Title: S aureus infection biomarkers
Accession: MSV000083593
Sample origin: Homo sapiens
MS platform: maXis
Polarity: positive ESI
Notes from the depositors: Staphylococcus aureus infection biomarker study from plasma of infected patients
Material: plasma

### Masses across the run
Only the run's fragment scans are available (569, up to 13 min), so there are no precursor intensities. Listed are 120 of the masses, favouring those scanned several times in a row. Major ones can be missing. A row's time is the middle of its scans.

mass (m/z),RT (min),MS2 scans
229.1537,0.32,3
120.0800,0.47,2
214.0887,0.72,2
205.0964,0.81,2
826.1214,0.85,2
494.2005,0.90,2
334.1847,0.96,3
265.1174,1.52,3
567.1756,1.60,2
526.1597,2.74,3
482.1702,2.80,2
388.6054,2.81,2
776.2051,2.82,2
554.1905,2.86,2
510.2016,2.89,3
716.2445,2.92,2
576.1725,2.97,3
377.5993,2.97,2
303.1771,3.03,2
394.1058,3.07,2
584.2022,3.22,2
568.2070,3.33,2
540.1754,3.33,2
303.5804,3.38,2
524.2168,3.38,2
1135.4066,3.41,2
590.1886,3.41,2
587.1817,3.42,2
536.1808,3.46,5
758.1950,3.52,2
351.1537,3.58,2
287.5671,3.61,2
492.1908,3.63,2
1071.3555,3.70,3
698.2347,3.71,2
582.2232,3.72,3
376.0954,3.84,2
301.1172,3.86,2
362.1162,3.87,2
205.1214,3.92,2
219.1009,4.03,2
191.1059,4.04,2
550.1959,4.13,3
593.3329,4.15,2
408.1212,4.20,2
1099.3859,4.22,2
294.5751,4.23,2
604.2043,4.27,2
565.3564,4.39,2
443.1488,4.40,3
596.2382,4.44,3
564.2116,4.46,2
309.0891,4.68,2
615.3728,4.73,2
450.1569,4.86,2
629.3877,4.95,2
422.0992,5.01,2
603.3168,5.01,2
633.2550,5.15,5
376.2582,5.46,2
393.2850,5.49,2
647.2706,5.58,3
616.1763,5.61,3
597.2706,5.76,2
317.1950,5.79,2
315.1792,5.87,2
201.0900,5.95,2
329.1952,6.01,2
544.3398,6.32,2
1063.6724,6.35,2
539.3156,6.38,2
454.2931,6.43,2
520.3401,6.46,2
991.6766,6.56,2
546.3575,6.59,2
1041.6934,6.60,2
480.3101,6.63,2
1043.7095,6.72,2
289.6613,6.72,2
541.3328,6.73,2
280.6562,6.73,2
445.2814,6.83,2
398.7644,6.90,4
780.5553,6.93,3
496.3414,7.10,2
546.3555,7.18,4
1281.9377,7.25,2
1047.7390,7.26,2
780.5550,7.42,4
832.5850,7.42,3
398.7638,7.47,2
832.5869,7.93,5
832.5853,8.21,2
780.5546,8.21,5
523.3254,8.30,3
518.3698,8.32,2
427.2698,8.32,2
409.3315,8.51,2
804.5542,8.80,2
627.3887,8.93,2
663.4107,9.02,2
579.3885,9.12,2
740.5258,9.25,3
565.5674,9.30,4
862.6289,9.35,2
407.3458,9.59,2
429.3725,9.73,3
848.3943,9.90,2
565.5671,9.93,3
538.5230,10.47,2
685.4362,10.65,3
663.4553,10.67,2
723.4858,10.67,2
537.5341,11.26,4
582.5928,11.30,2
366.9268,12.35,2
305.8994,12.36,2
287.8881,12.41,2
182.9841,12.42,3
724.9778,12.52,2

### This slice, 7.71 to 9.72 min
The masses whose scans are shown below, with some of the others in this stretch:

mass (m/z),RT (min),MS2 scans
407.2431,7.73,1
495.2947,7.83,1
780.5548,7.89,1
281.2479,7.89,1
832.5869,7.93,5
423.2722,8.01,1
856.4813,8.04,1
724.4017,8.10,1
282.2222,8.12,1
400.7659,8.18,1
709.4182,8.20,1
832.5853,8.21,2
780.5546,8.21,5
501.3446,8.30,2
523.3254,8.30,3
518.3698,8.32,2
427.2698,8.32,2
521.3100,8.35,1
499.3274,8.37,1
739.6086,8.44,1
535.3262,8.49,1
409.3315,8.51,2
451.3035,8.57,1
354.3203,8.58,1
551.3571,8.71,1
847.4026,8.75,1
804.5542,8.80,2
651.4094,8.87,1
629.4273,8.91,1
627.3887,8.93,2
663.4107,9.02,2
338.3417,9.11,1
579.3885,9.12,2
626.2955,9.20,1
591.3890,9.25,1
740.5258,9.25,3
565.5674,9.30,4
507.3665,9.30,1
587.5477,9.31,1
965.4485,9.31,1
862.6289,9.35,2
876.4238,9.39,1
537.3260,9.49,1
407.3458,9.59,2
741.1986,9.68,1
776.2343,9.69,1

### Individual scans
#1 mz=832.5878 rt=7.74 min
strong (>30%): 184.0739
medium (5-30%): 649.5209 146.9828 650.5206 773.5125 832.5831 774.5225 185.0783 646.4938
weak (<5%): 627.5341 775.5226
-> Best ion formula, uncertain: C46H84NNaO8P+.
Peak assignments: m/z 773.5125 C43H75NaO8P+ loss of C3H9N; m/z 775.5226 C43H77NaO8P+ loss of C3H7N; m/z 832.5831 C46H84NNaO8P+ (precursor)

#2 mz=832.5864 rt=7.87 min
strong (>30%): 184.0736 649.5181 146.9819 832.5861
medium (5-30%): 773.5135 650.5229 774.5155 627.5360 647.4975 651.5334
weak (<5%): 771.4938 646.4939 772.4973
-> Best ion formula, uncertain: C46H84NNaO8P+.
Peak assignments: m/z 773.5135 C43H75NaO8P+ loss of C3H9N; m/z 832.5861 C46H84NNaO8P+ (precursor)

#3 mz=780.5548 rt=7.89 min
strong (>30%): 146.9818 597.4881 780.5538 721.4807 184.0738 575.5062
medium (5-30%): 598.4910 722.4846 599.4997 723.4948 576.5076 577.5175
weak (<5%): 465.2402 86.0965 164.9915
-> Tentatively the lipid PC 36:5 (C44H78NO8P, [M+H]+).
Peak assignments: m/z 86.0965 C5H12N+; m/z 146.9818 C4H4O4P+; m/z 465.2402 C25H38O6P+; m/z 575.5062 C37H67O4+; m/z 577.5175 C37H69O4+; m/z 721.4807 C41H70O8P+ loss of C3H9N; m/z 723.4948 C41H72O8P+ loss of C3H7N; m/z 780.5538 C44H79NO8P+ (precursor)

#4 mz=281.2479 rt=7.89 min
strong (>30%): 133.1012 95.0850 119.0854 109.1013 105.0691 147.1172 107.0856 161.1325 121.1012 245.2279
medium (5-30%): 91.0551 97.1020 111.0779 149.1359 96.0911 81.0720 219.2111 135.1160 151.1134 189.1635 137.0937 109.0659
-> Likely formula C18H32O2 ([M+H]+, ion C18H33O2+).
Peak assignments: m/z 91.0551 C7H7+; m/z 95.0850 C7H11+; m/z 97.1020 C7H13+; m/z 105.0691 C8H9+; m/z 107.0856 C8H11+; m/z 109.0659 C7H9O+; m/z 109.1013 C8H13+; m/z 119.0854 C9H11+; m/z 121.1012 C9H13+; m/z 133.1012 C10H13+; m/z 135.1160 C10H15+; m/z 147.1172 C11H15+; m/z 219.2111 C16H27+ loss of C2H6O2; m/z 245.2279 C18H29+ loss of 2 H2O

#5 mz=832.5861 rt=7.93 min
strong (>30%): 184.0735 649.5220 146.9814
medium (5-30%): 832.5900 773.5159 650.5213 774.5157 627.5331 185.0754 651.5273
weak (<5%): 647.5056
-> Best ion formula, uncertain: C46H84NNaO8P+.
Peak assignments: m/z 146.9814 C2H5NaO4P+; m/z 773.5159 C43H75NaO8P+ loss of C3H9N; m/z 832.5900 C46H84NNaO8P+ (precursor)

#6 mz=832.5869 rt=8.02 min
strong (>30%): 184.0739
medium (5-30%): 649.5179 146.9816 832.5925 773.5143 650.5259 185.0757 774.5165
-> Best ion formula, uncertain: C46H84NNaO8P+.
Peak assignments: m/z 146.9816 C2H5NaO4P+; m/z 773.5143 C43H75NaO8P+ loss of C3H9N

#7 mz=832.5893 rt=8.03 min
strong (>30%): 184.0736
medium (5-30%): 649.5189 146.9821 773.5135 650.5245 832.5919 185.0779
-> Best ion formula, uncertain: C46H84NNaO8P+.
Peak assignments: m/z 773.5135 C43H75NaO8P+ loss of C3H9N

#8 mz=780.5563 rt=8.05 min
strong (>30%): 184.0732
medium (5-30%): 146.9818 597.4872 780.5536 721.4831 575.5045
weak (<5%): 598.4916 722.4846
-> Best ion formula, uncertain: C42H80NNaO8P+. Class: Glycerophospholipids.
Peak assignments: m/z 721.4831 C39H71NaO8P+ loss of C3H9N; m/z 780.5536 C42H80NNaO8P+ (precursor)

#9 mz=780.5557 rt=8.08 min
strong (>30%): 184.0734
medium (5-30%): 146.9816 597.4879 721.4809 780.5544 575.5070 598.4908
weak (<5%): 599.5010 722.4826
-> Best ion formula, uncertain: C42H80NNaO8P+. Class: Glycerophospholipids.
Peak assignments: m/z 146.9816 C2H5NaO4P+; m/z 575.5070 C37H67O4+; m/z 721.4809 C39H71NaO8P+ loss of C3H9N; m/z 780.5544 C42H80NNaO8P+ (precursor)

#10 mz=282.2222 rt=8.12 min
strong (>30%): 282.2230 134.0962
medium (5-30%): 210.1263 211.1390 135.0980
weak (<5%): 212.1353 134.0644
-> Likely formula C20H27N ([M+H]+, ion C20H28N+). This scan alone may not settle the call.
Peak assignments: m/z 134.0962 C9H12N+; m/z 210.1263 C15H16N+ loss of C5H12; m/z 282.2230 C20H28N+ (precursor)
Possible structures for C20H27N [M+H]+ (probability): N-phenyl-4-(2,4,4-trimethylpentan-2-yl)aniline, CC(C)(C)CC(C)(C)c1ccc(Nc2ccccc2)cc1 29%; DBDPA, CC(C)(C)c1ccc(Nc2ccc(C(C)(C)C)cc2)cc1 3%; none of these 68%

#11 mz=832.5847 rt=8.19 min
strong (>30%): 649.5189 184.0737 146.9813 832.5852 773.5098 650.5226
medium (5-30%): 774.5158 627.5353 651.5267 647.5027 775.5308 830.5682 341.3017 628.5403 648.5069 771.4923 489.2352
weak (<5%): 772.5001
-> Best ion formula, uncertain: C46H84NNaO8P+.
Peak assignments: m/z 146.9813 C2H5NaO4P+; m/z 341.3017 C21H41O3+; m/z 489.2352 C25H39NaO6P+; m/z 773.5098 C43H75NaO8P+ loss of C3H9N; m/z 775.5308 C43H77NaO8P+ loss of C3H7N; m/z 832.5852 C46H84NNaO8P+ (precursor)

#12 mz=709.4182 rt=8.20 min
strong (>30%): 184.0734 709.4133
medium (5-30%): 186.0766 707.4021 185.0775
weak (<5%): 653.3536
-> No confident formula. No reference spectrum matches.

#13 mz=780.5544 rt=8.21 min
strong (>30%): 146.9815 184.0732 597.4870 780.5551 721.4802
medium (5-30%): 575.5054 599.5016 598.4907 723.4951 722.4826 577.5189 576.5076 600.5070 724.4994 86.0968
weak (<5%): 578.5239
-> Best ion formula, uncertain: C44H79NO8P+. Class: Glycerophospholipids.
Peak assignments: m/z 86.0968 C5H12N+; m/z 575.5054 C37H67O4+; m/z 577.5189 C37H69O4+; m/z 599.5016 C39H67O4+; m/z 721.4802 C41H70O8P+ loss of C3H9N; m/z 723.4951 C41H72O8P+ loss of C3H7N; m/z 780.5551 C44H79NO8P+ (precursor)

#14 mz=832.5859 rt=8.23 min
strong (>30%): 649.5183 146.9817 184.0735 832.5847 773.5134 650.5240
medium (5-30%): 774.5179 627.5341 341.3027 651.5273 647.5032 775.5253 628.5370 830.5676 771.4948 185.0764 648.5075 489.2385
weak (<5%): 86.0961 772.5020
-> Best ion formula, uncertain: C46H84NNaO8P+.
Peak assignments: m/z 86.0961 C5H12N+; m/z 146.9817 C2H5NaO4P+; m/z 341.3027 C21H41O3+; m/z 773.5134 C43H75NaO8P+ loss of C3H9N; m/z 775.5253 C43H77NaO8P+ loss of C3H7N; m/z 832.5847 C46H84NNaO8P+ (precursor)

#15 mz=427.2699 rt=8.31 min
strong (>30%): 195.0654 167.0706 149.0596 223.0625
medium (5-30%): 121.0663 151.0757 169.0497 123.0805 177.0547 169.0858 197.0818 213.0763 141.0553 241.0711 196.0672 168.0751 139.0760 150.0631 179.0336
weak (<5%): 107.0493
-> Best ion formula, uncertain: C23H39O7+.
Peak assignments: m/z 107.0493 C7H7O+; m/z 121.0663 C8H9O+; m/z 123.0805 C8H11O+; m/z 139.0760 C8H11O2+; m/z 141.0553 C7H9O3+; m/z 149.0596 C9H9O2+; m/z 151.0757 C9H11O2+; m/z 167.0706 C9H11O3+; m/z 169.0497 C8H9O4+; m/z 169.0858 C9H13O3+; m/z 177.0547 C10H9O3+; m/z 179.0336 C9H7O4+; m/z 195.0654 C10H11O4+; m/z 197.0818 C10H13O4+; m/z 213.0763 C10H13O5+; m/z 241.0711 C11H13O6+

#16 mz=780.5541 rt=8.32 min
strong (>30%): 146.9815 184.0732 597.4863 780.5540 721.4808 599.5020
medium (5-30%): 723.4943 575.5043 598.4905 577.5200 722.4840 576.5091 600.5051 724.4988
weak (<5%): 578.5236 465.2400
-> Best ion formula, uncertain: C44H79NO8P+.
Peak assignments: m/z 465.2400 C25H38O6P+; m/z 575.5043 C37H67O4+; m/z 577.5200 C37H69O4+; m/z 599.5020 C39H67O4+; m/z 721.4808 C41H70O8P+ loss of C3H9N; m/z 723.4943 C41H72O8P+ loss of C3H7N; m/z 780.5540 C44H79NO8P+ (precursor)

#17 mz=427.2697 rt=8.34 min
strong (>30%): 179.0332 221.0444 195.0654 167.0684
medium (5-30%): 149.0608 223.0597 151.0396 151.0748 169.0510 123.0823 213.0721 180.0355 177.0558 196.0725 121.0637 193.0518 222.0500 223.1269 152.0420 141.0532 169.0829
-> Best ion formula, uncertain: C23H39O7+.
Peak assignments: m/z 121.0637 C8H9O+; m/z 141.0532 C7H9O3+; m/z 149.0608 C9H9O2+; m/z 151.0396 C8H7O3+; m/z 151.0748 C9H11O2+; m/z 167.0684 C9H11O3+; m/z 169.0510 C8H9O4+; m/z 177.0558 C10H9O3+; m/z 179.0332 C9H7O4+; m/z 195.0654 C10H11O4+; m/z 221.0444 C11H9O5+; m/z 223.0597 C11H11O5+

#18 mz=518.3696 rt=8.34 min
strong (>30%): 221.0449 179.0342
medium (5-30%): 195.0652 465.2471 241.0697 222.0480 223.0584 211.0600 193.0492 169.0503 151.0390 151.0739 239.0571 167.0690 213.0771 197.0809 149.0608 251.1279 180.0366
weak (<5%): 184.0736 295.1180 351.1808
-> Likely formula C27H48O8 ([M+NH4]+, ion C27H52NO8+). This scan alone may not settle the call.
Peak assignments: m/z 149.0608 C9H9O2+; m/z 151.0390 C8H7O3+; m/z 151.0739 C9H11O2+; m/z 167.0690 C9H11O3+; m/z 169.0503 C8H9O4+; m/z 179.0342 C9H7O4+; m/z 193.0492 C10H9O4+; m/z 195.0652 C10H11O4+; m/z 197.0809 C10H13O4+; m/z 211.0600 C10H11O5+; m/z 221.0449 C11H9O5+; m/z 223.0584 C11H11O5+; m/z 241.0697 C11H13O6+; m/z 251.1279 C14H19O4+

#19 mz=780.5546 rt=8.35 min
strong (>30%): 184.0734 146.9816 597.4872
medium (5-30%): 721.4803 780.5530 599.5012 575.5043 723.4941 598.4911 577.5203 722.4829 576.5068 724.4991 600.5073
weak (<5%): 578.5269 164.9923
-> Tentatively the lipid PC 36:5 (C44H78NO8P, [M+H]+).
Peak assignments: m/z 164.9923 C4H6O5P+; m/z 575.5043 C37H67O4+; m/z 577.5203 C37H69O4+; m/z 599.5012 C39H67O4+; m/z 721.4803 C41H70O8P+ loss of C3H9N; m/z 723.4941 C41H72O8P+ loss of C3H7N; m/z 780.5530 C44H79NO8P+ (precursor)

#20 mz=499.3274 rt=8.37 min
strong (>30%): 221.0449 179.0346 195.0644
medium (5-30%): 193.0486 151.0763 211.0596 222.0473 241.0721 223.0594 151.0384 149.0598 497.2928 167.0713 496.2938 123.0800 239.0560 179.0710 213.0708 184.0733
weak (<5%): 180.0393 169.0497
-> Candidate ion formulas, none certain: C26H48N2O5P+ 0.09. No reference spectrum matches.

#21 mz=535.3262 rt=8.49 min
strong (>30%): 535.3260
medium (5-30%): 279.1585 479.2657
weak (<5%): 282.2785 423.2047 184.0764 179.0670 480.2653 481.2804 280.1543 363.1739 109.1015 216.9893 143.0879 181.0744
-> Best ion formula, uncertain: C28H48NaO8+. Another ion of the same compound would help confirm this.
Peak assignments: m/z 109.1015 C8H13+; m/z 179.0670 C8H12NaO3+; m/z 363.1739 C18H28NaO6+; m/z 479.2657 C24H40NaO8+ loss of C4H8; m/z 535.3260 C28H48NaO8+ (precursor)

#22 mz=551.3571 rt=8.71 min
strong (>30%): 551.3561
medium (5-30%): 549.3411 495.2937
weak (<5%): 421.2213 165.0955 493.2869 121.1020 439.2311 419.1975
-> Precursor loses C4H8 to 495.2937. Low-mass fragments fit 121.1020 C9H13+. No confident formula. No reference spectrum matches.

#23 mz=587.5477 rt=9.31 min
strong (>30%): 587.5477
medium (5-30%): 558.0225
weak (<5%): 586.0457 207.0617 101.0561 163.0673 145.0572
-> Ion formula C36H72N2NaO2+; adduct and structure open. Another ion of the same compound would help confirm this.

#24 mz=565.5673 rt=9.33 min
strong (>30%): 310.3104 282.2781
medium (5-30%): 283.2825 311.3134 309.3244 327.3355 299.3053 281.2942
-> Likely N-[2-(hexadecanoylamino)ethyl]octadecanamide, CCCCCCCCCCCCCCCCCC(=O)NCCNC(=O)CCCCCCCCCCCCCCC or a close isomer (C36H72N2O2, [M+H]+). Class: Fatty Acyls.
Peak assignments: m/z 281.2942 C18H37N2+; m/z 282.2781 C18H36NO+; m/z 299.3053 C18H39N2O+; m/z 309.3244 C20H41N2+; m/z 310.3104 C20H40NO+; m/z 327.3355 C20H43N2O+

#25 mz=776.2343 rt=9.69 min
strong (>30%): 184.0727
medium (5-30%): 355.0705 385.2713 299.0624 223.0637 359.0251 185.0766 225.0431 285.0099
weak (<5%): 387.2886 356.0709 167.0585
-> Likely siloxane background ion. This scan alone may not settle the call.

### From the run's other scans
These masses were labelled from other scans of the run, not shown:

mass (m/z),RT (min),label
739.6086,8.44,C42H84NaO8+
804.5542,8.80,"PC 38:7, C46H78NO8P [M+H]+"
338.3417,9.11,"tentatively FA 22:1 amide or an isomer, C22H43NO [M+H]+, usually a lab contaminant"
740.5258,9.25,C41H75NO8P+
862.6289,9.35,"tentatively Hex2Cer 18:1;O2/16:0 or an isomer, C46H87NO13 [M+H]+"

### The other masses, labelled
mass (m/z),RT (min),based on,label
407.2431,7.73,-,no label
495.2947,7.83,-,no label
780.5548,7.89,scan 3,"tentatively PC 36:5, C44H78NO8P [M+H]+"
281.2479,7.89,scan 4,probably C18H32O2 [M+H]+
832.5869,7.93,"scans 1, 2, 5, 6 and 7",tentatively C46H84NNaO8P+
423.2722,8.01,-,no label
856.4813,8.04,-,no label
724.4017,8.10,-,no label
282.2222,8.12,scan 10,probably C20H27N [M+H]+
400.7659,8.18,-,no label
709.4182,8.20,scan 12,no label
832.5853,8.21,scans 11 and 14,tentatively C46H84NNaO8P+
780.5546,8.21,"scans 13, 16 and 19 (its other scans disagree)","tentatively PC 36:5, C44H78NO8P [M+H]+"
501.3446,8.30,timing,probably [M+H]+ of the molecule that gives 518.3698 (C27H48O8)
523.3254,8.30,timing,probably [M+Na]+ of the molecule that gives 518.3698 (C27H48O8)
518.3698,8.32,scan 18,probably C27H48O8 [M+NH4]+
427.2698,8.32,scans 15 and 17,tentatively C23H39O7+
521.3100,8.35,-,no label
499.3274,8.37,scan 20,no label
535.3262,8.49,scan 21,tentatively C28H48NaO8+
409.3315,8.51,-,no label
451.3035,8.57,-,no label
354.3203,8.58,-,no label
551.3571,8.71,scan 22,no label
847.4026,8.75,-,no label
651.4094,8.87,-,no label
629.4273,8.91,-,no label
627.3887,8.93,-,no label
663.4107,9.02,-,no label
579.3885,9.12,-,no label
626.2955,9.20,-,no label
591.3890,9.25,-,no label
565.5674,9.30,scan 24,"likely N-[2-(hexadecanoylamino)ethyl]octadecanamide or an isomer, C36H72N2O2 [M+H]+, usually a lab contaminant"
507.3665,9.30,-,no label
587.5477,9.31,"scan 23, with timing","probably [M+Na]+ of the molecule that gives 565.5674 (likely N-[2-(hexadecanoylamino)ethyl]octadecanamide or an isomer), usually a lab contaminant"
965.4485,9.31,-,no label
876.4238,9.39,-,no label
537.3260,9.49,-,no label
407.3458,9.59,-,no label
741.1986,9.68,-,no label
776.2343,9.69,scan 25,probably a siloxane background ion

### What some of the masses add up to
- At 8.32 min, 3 masses probably come from one molecule, C27H48O8: 518.3698 [M+NH4]+, 501.3446 [M+H]+ and 523.3254 [M+Na]+.
- At 9.30 min, 2 masses probably come from one molecule, likely N-[2-(hexadecanoylamino)ethyl]octadecanamide or an isomer (C36H72N2O2), usually a lab contaminant: 565.5674 [M+H]+ and 587.5477 [M+Na]+.